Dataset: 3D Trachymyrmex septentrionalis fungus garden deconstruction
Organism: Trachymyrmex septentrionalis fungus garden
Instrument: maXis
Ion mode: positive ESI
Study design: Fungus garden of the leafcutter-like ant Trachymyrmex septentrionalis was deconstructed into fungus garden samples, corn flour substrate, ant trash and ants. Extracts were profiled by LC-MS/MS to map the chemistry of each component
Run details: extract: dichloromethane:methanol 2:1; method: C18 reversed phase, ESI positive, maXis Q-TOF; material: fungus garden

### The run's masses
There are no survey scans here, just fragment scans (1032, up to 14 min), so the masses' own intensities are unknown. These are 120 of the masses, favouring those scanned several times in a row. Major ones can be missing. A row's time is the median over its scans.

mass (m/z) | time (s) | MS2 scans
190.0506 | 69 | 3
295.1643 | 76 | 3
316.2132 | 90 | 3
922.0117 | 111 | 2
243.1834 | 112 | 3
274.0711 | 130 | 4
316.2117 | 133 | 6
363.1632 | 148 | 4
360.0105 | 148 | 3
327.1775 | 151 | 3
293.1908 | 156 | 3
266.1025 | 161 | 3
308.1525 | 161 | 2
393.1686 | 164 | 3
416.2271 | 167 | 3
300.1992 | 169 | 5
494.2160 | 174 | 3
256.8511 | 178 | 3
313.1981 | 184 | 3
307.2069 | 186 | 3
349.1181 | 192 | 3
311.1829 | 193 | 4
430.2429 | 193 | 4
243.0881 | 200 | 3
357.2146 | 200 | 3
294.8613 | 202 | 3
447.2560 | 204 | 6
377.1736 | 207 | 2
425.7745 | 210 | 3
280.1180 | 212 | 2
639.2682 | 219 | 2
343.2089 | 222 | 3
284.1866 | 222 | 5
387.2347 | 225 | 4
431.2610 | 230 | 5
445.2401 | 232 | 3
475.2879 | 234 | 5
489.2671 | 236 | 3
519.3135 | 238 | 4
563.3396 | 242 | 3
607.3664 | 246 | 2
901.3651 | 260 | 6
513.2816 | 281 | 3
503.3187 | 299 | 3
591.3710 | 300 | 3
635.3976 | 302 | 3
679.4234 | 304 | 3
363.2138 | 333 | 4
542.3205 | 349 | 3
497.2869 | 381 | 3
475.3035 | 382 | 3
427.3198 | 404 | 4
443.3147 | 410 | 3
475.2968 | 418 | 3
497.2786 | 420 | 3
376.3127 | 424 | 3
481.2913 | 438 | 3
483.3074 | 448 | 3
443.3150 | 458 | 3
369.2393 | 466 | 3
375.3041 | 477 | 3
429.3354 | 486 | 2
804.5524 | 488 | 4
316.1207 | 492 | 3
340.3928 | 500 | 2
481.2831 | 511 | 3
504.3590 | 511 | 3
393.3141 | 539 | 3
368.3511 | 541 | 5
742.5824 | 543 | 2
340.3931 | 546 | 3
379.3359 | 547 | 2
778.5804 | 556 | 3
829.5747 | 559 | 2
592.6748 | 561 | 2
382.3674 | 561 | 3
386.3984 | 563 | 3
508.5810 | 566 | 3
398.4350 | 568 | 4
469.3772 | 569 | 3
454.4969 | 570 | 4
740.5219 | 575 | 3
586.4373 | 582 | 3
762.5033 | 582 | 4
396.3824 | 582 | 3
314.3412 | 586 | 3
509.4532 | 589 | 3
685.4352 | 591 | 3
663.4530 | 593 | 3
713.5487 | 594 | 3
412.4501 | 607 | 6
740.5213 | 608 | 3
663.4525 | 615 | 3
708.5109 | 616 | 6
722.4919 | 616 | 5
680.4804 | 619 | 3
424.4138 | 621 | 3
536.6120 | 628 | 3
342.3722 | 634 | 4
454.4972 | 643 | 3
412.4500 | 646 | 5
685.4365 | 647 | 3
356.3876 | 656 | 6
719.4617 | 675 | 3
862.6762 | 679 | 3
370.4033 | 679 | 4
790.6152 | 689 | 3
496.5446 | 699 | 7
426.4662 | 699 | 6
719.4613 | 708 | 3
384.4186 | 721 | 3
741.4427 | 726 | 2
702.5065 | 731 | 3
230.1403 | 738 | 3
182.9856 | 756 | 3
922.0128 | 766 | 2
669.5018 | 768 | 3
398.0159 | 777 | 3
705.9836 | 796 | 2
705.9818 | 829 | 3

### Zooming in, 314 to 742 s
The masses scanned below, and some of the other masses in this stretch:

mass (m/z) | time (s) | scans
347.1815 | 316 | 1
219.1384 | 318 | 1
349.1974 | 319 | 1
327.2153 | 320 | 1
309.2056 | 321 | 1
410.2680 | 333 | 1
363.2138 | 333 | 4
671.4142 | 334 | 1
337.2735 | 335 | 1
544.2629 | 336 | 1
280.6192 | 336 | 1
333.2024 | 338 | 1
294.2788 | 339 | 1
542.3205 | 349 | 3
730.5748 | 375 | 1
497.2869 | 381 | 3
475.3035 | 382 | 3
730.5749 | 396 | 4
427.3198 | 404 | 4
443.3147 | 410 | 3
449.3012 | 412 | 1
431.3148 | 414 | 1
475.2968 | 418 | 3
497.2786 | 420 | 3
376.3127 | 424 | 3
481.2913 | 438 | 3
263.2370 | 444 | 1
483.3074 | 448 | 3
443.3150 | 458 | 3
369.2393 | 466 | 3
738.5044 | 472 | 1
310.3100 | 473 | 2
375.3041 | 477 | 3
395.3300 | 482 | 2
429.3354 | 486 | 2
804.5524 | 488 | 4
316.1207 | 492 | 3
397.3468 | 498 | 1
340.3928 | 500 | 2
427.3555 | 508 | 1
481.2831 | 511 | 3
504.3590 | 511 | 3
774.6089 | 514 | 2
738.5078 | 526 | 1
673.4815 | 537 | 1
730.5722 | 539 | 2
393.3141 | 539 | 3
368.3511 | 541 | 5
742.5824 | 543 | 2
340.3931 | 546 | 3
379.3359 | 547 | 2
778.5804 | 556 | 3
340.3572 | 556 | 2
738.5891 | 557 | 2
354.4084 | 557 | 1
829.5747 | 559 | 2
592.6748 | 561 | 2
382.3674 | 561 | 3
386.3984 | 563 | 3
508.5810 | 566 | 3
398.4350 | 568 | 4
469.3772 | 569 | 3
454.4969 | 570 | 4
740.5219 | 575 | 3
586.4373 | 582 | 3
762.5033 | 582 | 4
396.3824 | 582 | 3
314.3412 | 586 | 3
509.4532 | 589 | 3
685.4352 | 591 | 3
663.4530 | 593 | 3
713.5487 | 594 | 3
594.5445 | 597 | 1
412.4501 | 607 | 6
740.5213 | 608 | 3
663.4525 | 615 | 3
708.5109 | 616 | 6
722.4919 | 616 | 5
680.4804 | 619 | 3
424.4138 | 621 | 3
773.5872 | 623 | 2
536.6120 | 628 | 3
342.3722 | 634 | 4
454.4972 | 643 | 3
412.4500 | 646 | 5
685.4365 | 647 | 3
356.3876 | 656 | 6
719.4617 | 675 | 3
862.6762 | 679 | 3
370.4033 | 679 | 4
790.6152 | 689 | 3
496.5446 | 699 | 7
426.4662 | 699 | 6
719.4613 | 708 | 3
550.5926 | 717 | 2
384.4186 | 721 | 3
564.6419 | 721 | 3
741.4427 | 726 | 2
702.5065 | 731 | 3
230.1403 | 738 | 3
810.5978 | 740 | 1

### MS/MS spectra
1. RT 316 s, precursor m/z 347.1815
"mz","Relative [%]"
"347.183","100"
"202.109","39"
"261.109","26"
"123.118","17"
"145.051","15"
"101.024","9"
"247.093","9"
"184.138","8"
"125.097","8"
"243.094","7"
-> Tentative formulas, best first: C15H27N2O7+ 0.19. Low-mass fragments fit 125.097 C8H13O+, 123.118 C9H15+, 101.024 C4H5O3+.

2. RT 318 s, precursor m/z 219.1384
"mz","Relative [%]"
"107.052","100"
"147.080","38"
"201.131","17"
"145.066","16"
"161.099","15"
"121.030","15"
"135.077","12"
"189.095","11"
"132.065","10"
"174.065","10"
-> Ion formula probably C14H19O2+. Much of the strong signal is not assigned to this ion.

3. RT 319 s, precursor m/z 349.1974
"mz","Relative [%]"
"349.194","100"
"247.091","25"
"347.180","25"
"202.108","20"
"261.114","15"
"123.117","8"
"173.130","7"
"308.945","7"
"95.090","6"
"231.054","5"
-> Low-mass fragments fit 123.117 C9H15+.

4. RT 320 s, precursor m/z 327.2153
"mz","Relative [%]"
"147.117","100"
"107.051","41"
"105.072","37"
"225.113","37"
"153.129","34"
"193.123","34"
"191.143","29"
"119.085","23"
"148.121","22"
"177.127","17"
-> Ion C18H31O5+, likely [M+H]+ of C18H30O5; structure open. (p = 0.74).
Fragment ions:
  m/z 119.085 C9H11+
  m/z 147.117 C11H15+
  m/z 177.127 C12H17O+
  m/z 191.143 C13H19O+
  m/z 193.123 C12H17O2+
  m/z 225.113 C12H17O4+

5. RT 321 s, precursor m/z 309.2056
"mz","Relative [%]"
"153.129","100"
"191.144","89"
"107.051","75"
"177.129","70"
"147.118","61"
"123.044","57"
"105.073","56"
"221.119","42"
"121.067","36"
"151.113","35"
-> Ion formula C18H29O4+; adduct and structure open.

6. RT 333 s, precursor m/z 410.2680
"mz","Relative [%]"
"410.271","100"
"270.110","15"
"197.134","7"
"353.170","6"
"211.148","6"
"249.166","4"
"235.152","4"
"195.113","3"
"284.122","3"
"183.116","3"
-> Unknown.

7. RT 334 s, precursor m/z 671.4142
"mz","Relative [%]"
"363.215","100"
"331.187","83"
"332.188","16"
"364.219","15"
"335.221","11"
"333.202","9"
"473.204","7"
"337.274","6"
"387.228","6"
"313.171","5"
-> Ion formula probably C37H60NaO9+. (p = 0.61).
Fragment ions:
  m/z 331.187 C18H28NaO4+
  m/z 363.215 C19H32NaO5+

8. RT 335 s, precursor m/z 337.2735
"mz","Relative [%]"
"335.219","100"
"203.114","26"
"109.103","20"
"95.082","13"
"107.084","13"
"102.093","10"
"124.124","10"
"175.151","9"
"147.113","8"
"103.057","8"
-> Ion formula probably C21H37O3+. This scan alone may not settle the call. Much of the strong signal is not assigned to this ion.

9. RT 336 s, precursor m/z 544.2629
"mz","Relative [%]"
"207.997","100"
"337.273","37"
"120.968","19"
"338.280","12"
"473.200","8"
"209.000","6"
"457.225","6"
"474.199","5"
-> Likely the lipid LPS 18:2 (C24H44NO9P, [M+Na]+). (p = 0.74)

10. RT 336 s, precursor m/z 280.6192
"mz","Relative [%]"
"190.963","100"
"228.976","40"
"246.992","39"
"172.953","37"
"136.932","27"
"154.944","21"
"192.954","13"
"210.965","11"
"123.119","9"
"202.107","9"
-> Reads as inorganic or metal-containing ion. This scan alone may not settle the call. (p = 0.78)

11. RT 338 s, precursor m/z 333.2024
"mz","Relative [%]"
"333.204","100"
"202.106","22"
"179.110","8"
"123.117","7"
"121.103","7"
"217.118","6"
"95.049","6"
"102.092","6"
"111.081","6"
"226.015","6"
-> Low-mass fragments fit 123.117 C9H15+, 111.081 C7H11O+.

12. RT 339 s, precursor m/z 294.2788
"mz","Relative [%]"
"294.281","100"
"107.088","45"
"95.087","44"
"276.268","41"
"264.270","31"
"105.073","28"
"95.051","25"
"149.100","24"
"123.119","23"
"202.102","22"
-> Ion formula C19H36NO+; adduct and structure open.

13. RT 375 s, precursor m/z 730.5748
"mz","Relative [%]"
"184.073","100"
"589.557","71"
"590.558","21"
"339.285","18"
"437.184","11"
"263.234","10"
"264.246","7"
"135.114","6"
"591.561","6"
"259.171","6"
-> Ion formula C41H81NO7P+; adduct and structure open. (p = 1.00). Likely class: Glycerophospholipids.
Fragment ions:
  m/z 184.073 C5H15NO4P+
  m/z 259.171 C17H23O2+
  m/z 589.557 C39H73O3+

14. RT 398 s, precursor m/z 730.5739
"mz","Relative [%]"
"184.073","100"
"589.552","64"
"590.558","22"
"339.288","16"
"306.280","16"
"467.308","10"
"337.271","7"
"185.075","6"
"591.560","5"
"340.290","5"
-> Ion formula C41H81NO7P+; adduct and structure open. (p = 0.99). Likely class: Glycerophospholipids.
Fragment ions:
  m/z 184.073 C5H15NO4P+
  m/z 306.280 C20H36NO+
  m/z 339.288 C21H39O3+

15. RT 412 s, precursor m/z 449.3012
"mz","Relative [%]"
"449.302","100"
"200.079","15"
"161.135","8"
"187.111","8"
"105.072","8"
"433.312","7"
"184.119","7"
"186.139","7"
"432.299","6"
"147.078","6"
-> Ion formula probably C28H42NaO3+. This ion alone may not settle the call.

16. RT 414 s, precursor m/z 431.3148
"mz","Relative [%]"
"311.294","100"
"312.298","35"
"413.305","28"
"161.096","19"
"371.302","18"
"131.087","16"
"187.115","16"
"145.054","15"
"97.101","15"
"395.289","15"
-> Ion formula C27H43O4+; adduct and structure open. (p = 0.96).
Fragment ions:
  m/z 97.101 C7H13+
  m/z 131.087 C10H11+
  m/z 161.096 C11H13O+
  m/z 311.294 C20H39O2+
  m/z 413.305 C27H41O3+ (loss of H2O)

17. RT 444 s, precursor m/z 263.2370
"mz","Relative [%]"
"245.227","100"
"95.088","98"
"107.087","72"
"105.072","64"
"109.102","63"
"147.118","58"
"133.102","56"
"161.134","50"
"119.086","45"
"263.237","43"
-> Ion formula C18H31O+; adduct and structure open. (p = 0.99).
Fragment ions:
  m/z 109.102 C8H13+
  m/z 119.086 C9H11+
  m/z 133.102 C10H13+
  m/z 147.118 C11H15+
  m/z 245.227 C18H29+ (loss of H2O)
  m/z 263.237 C18H31O+ (precursor)

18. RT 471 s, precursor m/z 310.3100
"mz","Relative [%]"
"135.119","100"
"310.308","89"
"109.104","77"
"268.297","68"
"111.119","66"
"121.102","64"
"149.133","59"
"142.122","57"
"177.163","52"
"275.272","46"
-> No confident match or formula.

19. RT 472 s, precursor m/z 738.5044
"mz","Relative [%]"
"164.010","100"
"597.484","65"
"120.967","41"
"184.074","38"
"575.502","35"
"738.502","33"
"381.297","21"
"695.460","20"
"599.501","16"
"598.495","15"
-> Ion formula C39H74NNaO8P+; adduct and structure open. (p = 0.98). Likely class: Glycerophospholipids.
Fragment ions:
  m/z 164.010 C2H8NNaO4P+
  m/z 381.297 C21H42NaO4+
  m/z 597.484 C37H66NaO4+
  m/z 599.501 C37H68NaO4+
  m/z 695.460 C37H69NaO8P+ (loss of C2H5N)
  m/z 738.502 C39H74NNaO8P+ (precursor)

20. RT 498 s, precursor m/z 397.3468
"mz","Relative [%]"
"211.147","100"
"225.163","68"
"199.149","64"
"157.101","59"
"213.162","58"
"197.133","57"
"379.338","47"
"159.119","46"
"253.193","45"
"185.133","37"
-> Ion formula C28H45O+; adduct and structure open.

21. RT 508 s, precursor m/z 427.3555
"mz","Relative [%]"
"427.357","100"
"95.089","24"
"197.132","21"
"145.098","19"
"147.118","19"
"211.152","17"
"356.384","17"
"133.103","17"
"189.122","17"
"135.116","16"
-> Ion formula probably C29H47O2+.

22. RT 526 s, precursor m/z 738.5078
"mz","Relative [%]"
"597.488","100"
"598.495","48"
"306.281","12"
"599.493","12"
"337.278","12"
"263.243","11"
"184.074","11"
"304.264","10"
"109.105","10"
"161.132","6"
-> Ion formula C41H73NO8P+; adduct and structure open.

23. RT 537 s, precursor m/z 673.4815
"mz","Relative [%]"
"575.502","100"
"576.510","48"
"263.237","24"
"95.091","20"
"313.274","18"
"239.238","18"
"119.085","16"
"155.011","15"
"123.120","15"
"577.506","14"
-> Ion C37H70O8P+, likely [M+H]+ of C37H69O8P; structure open. (p = 0.94). Likely class: Glycerophospholipids.
Fragment ions:
  m/z 119.085 C9H11+
  m/z 155.011 C3H8O5P+
  m/z 239.238 C16H31O+
  m/z 263.237 C18H31O+
  m/z 313.274 C19H37O3+
  m/z 575.502 C37H67O4+ (loss of H3PO4)
  m/z 576.510 C37H68O4+•

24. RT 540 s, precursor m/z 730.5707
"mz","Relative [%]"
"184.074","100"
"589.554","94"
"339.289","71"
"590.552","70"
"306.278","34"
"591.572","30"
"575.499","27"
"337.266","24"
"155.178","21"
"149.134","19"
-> Ion formula probably C41H81NO7P+. (p = 0.81). Likely class: Glycerophospholipids.
Fragment ions:
  m/z 149.134 C11H17+
  m/z 184.074 C5H15NO4P+
  m/z 306.278 C20H36NO+
  m/z 339.289 C21H39O3+
  m/z 589.554 C39H73O3+
  m/z 590.552 C38H72NO3+
  m/z 591.572 C39H75O3+

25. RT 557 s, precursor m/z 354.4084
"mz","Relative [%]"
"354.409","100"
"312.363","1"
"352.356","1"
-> Ion formula C24H52N+; adduct and structure open. (p = 0.99). Likely class: Organonitrogen compounds.
Fragment ions:
  m/z 312.363 C21H46N+ (loss of C3H6)
  m/z 354.409 C24H52N+ (precursor)

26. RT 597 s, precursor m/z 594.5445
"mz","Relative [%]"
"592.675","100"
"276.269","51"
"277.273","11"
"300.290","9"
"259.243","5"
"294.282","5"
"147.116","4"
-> Ion formula probably C37H72NO4+. Much of the strong signal is not assigned to this ion.

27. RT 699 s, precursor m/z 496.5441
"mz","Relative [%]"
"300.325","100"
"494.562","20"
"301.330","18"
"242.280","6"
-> Ion formula probably C33H70NO+. This scan alone may not settle the call.

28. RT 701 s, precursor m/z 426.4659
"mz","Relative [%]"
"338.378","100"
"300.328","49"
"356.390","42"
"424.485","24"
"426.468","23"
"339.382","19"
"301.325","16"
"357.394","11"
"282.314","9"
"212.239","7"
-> Ion formula C28H60NO+; adduct and structure open. (p = 0.95). Likely class: Organonitrogen compounds. This scan alone may not settle the call.
Fragment ions:
  m/z 212.239 C14H30N+
  m/z 300.328 C19H42NO+
  m/z 338.378 C23H48N+ (loss of C5H12O)
  m/z 356.390 C23H50NO+ (loss of C5H10)
  m/z 426.468 C28H60NO+ (precursor)

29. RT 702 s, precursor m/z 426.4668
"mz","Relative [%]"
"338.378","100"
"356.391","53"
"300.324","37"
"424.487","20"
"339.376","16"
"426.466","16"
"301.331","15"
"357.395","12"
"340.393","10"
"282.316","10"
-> Ion formula C28H60NO+; adduct and structure open. (p = 0.96). Likely class: Organonitrogen compounds. This scan alone may not settle the call.
Fragment ions:
  m/z 282.316 C19H40N+
  m/z 338.378 C23H48N+ (loss of C5H12O)
  m/z 340.393 C23H50N+ (loss of C5H10O)
  m/z 356.391 C23H50NO+ (loss of C5H10)
  m/z 426.466 C28H60NO+ (precursor)

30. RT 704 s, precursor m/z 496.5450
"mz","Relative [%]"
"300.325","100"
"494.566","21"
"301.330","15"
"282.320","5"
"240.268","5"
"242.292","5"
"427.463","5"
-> Ion formula probably C33H70NO+. This scan alone may not settle the call.

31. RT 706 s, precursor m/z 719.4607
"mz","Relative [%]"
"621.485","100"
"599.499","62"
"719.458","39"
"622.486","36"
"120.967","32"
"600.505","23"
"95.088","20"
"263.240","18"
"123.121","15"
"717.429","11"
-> Likely the lipid PA 36:4 (C39H69O8P, [M+Na]+). This scan alone may not settle the call. (p = 0.70).
Fragment ions:
  m/z 263.240 C18H31O+
  m/z 621.485 C39H66NaO4+ (loss of H3PO4)
  m/z 719.458 C39H69NaO8P+ (precursor)

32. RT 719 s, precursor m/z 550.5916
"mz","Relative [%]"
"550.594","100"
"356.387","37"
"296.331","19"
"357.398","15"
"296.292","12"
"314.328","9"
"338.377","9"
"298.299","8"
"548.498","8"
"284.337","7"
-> Ion formula probably C37H76NO+.

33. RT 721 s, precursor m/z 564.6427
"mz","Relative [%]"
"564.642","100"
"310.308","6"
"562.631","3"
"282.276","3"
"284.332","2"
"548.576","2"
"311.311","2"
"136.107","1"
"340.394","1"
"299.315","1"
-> Ion formula probably C39H82N+.

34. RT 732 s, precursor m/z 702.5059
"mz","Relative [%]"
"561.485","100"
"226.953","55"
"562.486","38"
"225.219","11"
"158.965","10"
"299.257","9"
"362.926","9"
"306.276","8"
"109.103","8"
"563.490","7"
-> [M+H]+ of PE 33:2, C38H72NO8P (rule-based lipid annotation).

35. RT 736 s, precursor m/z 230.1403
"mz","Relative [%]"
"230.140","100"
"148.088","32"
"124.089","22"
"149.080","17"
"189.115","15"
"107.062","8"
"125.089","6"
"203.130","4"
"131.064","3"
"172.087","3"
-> Ion formula probably C12H16N5+. The call may need more than this one scan.

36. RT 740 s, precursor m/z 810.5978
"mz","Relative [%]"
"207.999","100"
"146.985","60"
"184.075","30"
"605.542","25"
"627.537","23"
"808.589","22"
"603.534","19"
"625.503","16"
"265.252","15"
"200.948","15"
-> Ion formula probably C46H85NO8P+.

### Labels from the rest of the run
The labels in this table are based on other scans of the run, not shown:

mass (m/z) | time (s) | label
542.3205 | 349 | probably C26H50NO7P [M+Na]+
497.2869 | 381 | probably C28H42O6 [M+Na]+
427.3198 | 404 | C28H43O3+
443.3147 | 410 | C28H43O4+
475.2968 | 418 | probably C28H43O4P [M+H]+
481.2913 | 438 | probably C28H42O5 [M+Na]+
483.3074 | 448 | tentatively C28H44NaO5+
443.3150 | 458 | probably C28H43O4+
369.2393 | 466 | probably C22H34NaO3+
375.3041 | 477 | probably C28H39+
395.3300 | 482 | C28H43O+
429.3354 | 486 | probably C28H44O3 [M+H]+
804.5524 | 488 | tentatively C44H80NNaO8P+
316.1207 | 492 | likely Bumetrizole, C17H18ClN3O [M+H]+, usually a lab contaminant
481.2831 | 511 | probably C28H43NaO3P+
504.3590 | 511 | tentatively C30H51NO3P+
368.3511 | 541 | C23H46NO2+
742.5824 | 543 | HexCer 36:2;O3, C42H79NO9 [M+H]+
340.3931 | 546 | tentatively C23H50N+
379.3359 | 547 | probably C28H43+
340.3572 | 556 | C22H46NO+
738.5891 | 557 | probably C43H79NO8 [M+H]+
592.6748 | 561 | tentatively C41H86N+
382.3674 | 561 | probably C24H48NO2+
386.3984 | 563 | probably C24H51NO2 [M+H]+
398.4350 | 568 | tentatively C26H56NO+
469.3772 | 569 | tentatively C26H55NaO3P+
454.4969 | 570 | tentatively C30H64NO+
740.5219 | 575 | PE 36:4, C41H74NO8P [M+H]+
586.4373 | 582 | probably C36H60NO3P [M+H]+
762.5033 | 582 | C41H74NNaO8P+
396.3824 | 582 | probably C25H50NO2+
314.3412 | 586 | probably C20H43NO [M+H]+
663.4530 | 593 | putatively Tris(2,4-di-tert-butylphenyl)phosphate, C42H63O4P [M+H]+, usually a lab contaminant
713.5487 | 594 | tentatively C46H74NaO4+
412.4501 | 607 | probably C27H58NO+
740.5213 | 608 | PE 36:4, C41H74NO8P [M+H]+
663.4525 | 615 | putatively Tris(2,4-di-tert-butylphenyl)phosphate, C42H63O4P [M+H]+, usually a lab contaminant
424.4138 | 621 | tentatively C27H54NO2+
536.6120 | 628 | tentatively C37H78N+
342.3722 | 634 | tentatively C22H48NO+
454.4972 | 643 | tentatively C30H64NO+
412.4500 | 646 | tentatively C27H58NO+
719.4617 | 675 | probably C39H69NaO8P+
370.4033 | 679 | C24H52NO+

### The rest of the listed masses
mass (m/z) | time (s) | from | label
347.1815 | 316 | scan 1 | unassigned
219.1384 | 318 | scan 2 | tentatively C14H19O2+ (the spectrum may be mixed)
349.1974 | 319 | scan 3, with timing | probably [M+Na]+ of the molecule that gives 327.2153 (C18H30O5)
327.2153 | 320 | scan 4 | probably C18H30O5 [M+H]+
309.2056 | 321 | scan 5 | probably C18H29O4+
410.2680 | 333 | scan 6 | unassigned
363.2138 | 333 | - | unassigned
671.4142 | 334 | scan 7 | tentatively C37H60NaO9+
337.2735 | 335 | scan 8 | tentatively C21H37O3+ (the spectrum may be mixed)
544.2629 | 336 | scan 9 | likely LPS 18:2, C24H44NO9P [M+Na]+
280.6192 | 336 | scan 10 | probably an inorganic or metal-containing ion
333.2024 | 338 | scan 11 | unassigned
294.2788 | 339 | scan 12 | probably C19H36NO+
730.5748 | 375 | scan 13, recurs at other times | C41H81NO7P+ (perhaps background, or a peak's tail)
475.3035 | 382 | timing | probably [M+H]+ of the molecule that gives 497.2869 (C28H42O6)
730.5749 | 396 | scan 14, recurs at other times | C41H81NO7P+ (perhaps background, or a peak's tail)
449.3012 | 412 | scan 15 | tentatively C28H42NaO3+
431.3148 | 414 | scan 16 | C27H43O4+
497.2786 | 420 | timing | probably [M+Na]+ of the molecule that gives 475.2968 (C28H43O4P)
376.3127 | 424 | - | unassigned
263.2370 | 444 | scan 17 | C18H31O+
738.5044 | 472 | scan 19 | C39H74NNaO8P+
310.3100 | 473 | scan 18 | unassigned
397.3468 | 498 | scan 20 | probably C28H45O+
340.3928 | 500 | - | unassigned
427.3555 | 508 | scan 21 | tentatively C29H47O2+
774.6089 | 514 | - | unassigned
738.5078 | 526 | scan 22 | probably C41H73NO8P+
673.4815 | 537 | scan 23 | probably C37H69O8P [M+H]+
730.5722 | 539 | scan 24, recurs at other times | tentatively C41H81NO7P+ (perhaps background, or a peak's tail)
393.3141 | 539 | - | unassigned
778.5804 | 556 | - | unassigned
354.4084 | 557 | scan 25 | C24H52N+
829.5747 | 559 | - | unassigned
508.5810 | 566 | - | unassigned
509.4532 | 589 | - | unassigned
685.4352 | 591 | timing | probably [M+Na]+ of the molecule that gives 663.4530 (putatively Tris(2,4-di-tert-butylphenyl)phosphate), usually a lab contaminant
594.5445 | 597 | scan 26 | tentatively C37H72NO4+ (the spectrum may be mixed)
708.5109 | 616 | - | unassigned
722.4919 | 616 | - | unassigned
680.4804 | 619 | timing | probably [M+NH4]+ of the molecule that gives 663.4525 (putatively Tris(2,4-di-tert-butylphenyl)phosphate), usually a lab contaminant
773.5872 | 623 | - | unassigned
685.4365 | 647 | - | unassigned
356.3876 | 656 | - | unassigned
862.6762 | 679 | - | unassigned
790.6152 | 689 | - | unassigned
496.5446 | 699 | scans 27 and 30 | tentatively C33H70NO+
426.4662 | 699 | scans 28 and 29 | probably C28H60NO+
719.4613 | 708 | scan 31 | likely PA 36:4, C39H69O8P [M+Na]+
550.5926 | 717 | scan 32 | tentatively C37H76NO+
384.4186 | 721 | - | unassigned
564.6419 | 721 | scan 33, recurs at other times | tentatively C39H82N+ (perhaps background, or a peak's tail)
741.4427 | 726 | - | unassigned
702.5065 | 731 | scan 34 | PE 33:2, C38H72NO8P [M+H]+
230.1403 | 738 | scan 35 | tentatively C12H16N5+
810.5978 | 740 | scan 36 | tentatively C46H85NO8P+

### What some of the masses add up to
- At 320 s, 2 masses probably come from one molecule, C18H30O5: 327.2153 [M+H]+ and 349.1974 [M+Na]+.
- At 381 s, 2 masses probably come from one molecule, C28H42O6: 497.2869 [M+Na]+ and 475.3035 [M+H]+.
- At 418 s, 2 masses probably come from one molecule, C28H43O4P: 475.2968 [M+H]+ and 497.2786 [M+Na]+.
- At 593 s, 2 masses probably come from one molecule, putatively Tris(2,4-di-tert-butylphenyl)phosphate (C42H63O4P), usually a lab contaminant: 663.4530 [M+H]+ and 685.4352 [M+Na]+.
- At 615 s, 2 masses probably come from one molecule, putatively Tris(2,4-di-tert-butylphenyl)phosphate (C42H63O4P), usually a lab contaminant: 663.4525 [M+H]+ and 680.4804 [M+NH4]+.